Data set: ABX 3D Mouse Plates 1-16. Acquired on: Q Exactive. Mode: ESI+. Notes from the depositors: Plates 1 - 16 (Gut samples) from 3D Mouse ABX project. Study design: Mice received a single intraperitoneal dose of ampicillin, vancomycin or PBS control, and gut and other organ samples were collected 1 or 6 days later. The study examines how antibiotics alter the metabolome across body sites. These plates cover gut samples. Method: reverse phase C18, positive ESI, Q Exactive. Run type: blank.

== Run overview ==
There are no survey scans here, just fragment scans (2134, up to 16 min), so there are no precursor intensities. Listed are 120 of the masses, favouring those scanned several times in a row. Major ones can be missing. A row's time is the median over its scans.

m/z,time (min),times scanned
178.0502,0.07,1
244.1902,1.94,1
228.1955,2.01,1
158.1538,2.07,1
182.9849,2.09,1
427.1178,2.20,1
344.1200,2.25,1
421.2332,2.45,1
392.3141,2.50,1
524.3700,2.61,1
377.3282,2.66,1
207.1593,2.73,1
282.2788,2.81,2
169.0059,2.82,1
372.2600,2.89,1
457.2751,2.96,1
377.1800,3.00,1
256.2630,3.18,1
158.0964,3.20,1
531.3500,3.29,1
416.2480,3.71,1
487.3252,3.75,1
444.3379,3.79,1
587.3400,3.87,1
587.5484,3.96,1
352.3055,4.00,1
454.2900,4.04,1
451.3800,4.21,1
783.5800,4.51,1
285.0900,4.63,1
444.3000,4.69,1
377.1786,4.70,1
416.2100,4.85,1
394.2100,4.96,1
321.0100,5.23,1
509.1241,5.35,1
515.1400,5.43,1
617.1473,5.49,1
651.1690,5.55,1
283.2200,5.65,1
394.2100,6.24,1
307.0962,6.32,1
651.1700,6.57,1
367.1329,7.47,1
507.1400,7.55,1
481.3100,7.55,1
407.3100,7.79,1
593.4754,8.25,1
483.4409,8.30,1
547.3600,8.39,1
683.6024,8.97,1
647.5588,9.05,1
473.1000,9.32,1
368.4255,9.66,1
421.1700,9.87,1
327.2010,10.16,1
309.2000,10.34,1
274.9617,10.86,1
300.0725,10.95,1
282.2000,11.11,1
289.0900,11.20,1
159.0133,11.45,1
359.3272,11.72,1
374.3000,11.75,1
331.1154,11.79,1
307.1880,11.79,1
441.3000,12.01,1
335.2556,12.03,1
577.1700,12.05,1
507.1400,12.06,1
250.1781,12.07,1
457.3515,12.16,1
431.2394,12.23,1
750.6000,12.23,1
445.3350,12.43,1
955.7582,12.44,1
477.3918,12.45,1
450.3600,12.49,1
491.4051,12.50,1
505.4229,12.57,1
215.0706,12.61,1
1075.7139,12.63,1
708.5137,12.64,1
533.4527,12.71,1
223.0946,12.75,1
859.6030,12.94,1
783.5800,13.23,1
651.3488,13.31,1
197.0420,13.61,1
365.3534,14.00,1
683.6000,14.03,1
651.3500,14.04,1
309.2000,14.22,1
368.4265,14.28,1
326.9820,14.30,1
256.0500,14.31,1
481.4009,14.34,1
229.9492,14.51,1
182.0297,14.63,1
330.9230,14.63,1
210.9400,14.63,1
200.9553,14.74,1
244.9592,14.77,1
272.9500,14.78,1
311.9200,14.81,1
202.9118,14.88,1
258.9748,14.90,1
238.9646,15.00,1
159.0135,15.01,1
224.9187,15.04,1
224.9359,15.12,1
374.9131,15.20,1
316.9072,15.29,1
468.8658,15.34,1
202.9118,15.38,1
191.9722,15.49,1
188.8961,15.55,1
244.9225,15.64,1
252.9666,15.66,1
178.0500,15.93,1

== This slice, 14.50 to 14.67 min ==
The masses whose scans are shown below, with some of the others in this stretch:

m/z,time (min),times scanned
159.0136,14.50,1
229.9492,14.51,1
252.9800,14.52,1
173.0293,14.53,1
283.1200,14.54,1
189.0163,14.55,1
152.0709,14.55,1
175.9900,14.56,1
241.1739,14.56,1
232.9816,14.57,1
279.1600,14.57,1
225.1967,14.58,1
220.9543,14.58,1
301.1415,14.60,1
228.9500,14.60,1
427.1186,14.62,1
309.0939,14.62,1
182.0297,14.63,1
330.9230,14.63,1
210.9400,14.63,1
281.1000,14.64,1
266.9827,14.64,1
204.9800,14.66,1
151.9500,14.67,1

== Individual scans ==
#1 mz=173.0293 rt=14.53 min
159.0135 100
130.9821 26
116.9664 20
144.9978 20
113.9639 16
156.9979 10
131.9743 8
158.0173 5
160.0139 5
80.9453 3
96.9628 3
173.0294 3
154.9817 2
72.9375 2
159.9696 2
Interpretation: Likely magnesium adduct ion: MgC4H6N4ONa+.

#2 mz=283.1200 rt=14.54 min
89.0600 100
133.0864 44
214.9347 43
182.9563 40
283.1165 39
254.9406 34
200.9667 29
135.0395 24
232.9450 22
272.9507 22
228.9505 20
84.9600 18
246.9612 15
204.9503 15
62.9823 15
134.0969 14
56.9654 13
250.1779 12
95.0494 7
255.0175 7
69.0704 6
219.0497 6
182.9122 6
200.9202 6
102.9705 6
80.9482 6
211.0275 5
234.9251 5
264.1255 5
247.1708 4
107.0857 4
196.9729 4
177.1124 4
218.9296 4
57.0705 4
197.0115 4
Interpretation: By mass alone: 134.0969 C9H12N+, 89.0600 C4H9O2+, 69.0704 C5H9+. Formula: undetermined. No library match.

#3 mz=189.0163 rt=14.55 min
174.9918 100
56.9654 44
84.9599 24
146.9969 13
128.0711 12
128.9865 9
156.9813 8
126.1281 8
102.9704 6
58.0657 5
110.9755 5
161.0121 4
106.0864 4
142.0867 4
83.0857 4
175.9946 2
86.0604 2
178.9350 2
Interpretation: Formula: undetermined. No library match.

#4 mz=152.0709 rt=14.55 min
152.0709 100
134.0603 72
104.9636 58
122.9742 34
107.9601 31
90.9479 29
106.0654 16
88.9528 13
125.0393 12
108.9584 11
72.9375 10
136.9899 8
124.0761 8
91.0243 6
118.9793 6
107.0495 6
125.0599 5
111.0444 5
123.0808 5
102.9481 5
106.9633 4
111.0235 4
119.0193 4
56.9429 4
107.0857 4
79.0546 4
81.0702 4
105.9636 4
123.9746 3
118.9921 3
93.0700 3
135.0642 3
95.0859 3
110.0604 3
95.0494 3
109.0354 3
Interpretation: Ion C8H10NO2+, likely [M+H]+ of C8H9NO2; structure open.

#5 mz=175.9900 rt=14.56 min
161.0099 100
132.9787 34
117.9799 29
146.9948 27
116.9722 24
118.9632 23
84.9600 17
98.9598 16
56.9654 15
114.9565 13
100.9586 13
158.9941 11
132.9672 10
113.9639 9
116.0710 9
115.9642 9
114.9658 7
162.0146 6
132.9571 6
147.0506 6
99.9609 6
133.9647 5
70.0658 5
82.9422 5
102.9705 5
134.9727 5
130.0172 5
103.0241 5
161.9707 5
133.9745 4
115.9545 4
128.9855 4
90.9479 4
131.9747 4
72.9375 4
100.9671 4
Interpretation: Losses from the precursor: C2H5NO2 to 100.9586. Formula: undetermined. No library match.

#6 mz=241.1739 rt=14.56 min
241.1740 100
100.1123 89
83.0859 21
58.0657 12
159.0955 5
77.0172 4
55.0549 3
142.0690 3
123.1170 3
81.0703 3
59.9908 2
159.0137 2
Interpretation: Likely N,N'-Dicyclohexylthiourea, S=C(NC1CCCCC1)NC1CCCCC1 or a close isomer (C13H24N2S, [M+H]+). Class: Thioureas.
Peak formulas, by exact mass: 58.0657 C3H8N+; 83.0859 C6H11+; 100.1123 C6H14N+; 159.0955 C7H15N2S+ (loss of C6H10); 241.1740 C13H25N2S+ (precursor)
Structure candidates for C13H24N2S [M+H]+, most likely first: 0.44 N,N'-Dicyclohexylthiourea, S=C(NC1CCCCC1)NC1CCCCC1; 0.56 not listed

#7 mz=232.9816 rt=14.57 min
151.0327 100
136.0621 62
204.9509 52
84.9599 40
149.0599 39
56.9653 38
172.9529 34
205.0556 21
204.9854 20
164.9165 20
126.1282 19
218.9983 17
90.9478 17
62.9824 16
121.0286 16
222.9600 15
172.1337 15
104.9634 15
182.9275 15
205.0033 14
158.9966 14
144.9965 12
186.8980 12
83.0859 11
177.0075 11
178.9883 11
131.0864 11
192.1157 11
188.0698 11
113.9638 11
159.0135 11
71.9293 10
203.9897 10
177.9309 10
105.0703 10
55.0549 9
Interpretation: Losses from the precursor: C2H4 to 204.9509. Formula: undetermined. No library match.

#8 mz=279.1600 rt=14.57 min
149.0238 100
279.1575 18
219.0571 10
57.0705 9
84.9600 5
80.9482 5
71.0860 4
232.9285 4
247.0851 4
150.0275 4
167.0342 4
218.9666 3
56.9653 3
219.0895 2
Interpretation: Ion C16H23O4+, likely [M+H]+ of C16H22O4; structure open.
Peak formulas, by exact mass: 57.0705 C4H9+; 71.0860 C5H11+; 149.0238 C8H5O3+; 279.1575 C16H23O4+ (precursor)
Structure candidates for C16H22O4 [M+H]+, most likely first: 0.10 Diisobutyl phthalate, CC(C)COC(=O)c1ccccc1C(=O)OCC(C)C; 0.09 Dibutyl phthalate, CCCCOC(=O)c1ccccc1C(=O)OCCCC; 0.05 2-Methyl butyl propyl phthalate, CCCOC(=O)c1ccccc1C(=O)OCC(C)CC; 0.76 not listed

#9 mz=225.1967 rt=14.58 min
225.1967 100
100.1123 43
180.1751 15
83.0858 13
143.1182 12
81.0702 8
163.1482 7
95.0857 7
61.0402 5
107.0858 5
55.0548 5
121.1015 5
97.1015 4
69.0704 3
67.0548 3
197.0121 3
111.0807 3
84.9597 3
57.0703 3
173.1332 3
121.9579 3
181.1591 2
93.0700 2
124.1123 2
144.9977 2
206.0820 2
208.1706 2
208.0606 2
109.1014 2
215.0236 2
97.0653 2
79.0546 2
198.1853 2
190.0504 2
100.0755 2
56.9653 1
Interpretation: Tentatively Dicyclohexylurea, O=C(NC1CCCCC1)NC1CCCCC1 or a related isomer (C13H24N2O, [M+H]+).
Peak formulas, by exact mass: 55.0548 C4H7+; 57.0703 C4H9+; 67.0548 C5H7+; 69.0704 C5H9+; 81.0702 C6H9+; 83.0858 C6H11+; 93.0700 C7H9+; 95.0857 C7H11+; 97.0653 C6H9O+; 97.1015 C7H13+; 100.1123 C6H14N+; 107.0858 C8H11+; 109.1014 C8H13+; 111.0807 C7H11O+; 121.1015 C9H13+; 124.1123 C8H14N+; 143.1182 C7H15N2O+ (loss of C6H10); 163.1482 C12H19+ (loss of CH6N2O); 180.1751 C12H22N+ (loss of CH3NO); 181.1591 C12H21O+ (loss of CH4N2); 208.1706 C13H22NO+ (loss of NH3); 225.1967 C13H25N2O+ (precursor)
Structure candidates for C13H24N2O [M+H]+, most likely first: 0.36 Dicyclohexylurea, O=C(NC1CCCCC1)NC1CCCCC1; 0.64 not listed

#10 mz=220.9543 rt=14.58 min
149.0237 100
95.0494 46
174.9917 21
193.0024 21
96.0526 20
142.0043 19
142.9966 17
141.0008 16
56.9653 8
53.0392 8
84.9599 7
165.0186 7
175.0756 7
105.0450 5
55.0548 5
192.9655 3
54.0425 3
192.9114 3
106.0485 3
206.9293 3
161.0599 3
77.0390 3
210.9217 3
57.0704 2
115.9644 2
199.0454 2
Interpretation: Likely metal adduct ion.

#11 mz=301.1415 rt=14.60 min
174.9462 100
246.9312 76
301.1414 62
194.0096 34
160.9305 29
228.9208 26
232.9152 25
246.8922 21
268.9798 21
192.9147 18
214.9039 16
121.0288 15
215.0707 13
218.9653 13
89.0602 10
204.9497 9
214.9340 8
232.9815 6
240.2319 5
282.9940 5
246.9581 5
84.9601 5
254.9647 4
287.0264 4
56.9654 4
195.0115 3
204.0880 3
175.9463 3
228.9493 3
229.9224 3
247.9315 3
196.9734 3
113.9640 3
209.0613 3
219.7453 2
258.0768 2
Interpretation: The ion is C16H22NaO4+. This ion alone may not settle the call. Much of the strong signal is not assigned to this ion.

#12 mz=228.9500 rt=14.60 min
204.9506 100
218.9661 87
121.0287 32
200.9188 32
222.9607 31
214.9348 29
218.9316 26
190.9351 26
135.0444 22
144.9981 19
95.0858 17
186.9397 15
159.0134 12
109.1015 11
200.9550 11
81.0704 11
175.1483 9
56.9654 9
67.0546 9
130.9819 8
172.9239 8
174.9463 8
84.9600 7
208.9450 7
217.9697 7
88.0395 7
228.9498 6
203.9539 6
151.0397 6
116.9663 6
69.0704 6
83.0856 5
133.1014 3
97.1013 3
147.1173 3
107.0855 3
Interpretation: Losses from the precursor: CO to 200.9550, C2H4 to 200.9188, C2H2O to 186.9397. Formula: undetermined. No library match.

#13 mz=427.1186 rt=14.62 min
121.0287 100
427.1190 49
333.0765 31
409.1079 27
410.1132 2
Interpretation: Best ion formula, uncertain: C26H19O6+.
Peak formulas, by exact mass: 333.0765 C20H13O5+ (loss of C6H6O); 409.1079 C26H17O5+ (loss of H2O); 427.1190 C26H19O6+ (precursor)

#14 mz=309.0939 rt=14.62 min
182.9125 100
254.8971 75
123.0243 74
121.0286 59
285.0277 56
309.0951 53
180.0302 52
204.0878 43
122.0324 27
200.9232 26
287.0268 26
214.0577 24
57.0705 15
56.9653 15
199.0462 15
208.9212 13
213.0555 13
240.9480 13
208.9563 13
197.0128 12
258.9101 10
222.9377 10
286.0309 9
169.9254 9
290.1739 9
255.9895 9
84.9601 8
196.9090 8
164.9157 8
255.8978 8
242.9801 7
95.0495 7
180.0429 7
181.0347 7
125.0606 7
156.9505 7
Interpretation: By mass alone: 125.0606 C7H9O2+, 57.0705 C4H9+. Formula: undetermined. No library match.

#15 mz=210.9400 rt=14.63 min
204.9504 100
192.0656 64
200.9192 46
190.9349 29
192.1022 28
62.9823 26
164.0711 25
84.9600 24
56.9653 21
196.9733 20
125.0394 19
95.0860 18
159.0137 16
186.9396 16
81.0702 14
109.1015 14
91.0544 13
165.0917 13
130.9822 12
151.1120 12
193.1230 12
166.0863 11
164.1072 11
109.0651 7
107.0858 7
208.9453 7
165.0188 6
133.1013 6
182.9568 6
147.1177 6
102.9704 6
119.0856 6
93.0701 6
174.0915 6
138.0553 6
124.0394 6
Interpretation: Losses from the precursor: HF to 190.9349, SO3 to 130.9822. Formula: undetermined. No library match.

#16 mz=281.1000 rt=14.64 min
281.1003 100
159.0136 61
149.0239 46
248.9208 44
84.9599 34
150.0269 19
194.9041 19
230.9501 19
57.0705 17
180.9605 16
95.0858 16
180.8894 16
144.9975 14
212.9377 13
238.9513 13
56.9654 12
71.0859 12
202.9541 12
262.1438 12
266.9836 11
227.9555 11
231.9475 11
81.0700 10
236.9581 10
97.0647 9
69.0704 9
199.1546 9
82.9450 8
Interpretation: By mass alone: 95.0858 C7H11+, 81.0700 C6H9+, 71.0859 C5H11+, 69.0704 C5H9+, 57.0705 C4H9+. Formula: undetermined. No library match.

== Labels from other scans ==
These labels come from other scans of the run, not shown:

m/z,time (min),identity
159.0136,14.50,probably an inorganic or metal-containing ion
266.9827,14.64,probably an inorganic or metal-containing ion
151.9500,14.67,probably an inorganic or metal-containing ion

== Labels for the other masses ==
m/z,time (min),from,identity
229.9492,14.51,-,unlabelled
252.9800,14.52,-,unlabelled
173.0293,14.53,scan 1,probably a magnesium adduct ion
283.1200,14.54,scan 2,unlabelled
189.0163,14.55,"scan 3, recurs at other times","unlabelled (perhaps background, or a peak's tail)"
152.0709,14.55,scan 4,probably C8H9NO2 [M+H]+
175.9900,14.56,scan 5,unlabelled
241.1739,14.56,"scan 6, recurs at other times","likely N,N'-Dicyclohexylthiourea or an isomer, C13H24N2S [M+H]+, usually a lab contaminant (perhaps background, or a peak's tail)"
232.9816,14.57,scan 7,unlabelled
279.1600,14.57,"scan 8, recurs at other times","probably C16H22O4 [M+H]+ (perhaps background, or a peak's tail)"
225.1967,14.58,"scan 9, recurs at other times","tentatively Dicyclohexylurea or an isomer, C13H24N2O [M+H]+, usually a lab contaminant (perhaps background, or a peak's tail)"
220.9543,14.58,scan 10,probably a metal adduct ion
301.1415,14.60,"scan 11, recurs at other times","probably C16H22NaO4+ (the spectrum may be mixed) (perhaps background, or a peak's tail)"
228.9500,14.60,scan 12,unlabelled
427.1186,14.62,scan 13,tentatively C26H19O6+
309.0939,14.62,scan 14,unlabelled
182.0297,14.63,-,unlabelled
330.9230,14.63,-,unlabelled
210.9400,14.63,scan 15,unlabelled
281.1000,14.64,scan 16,unlabelled
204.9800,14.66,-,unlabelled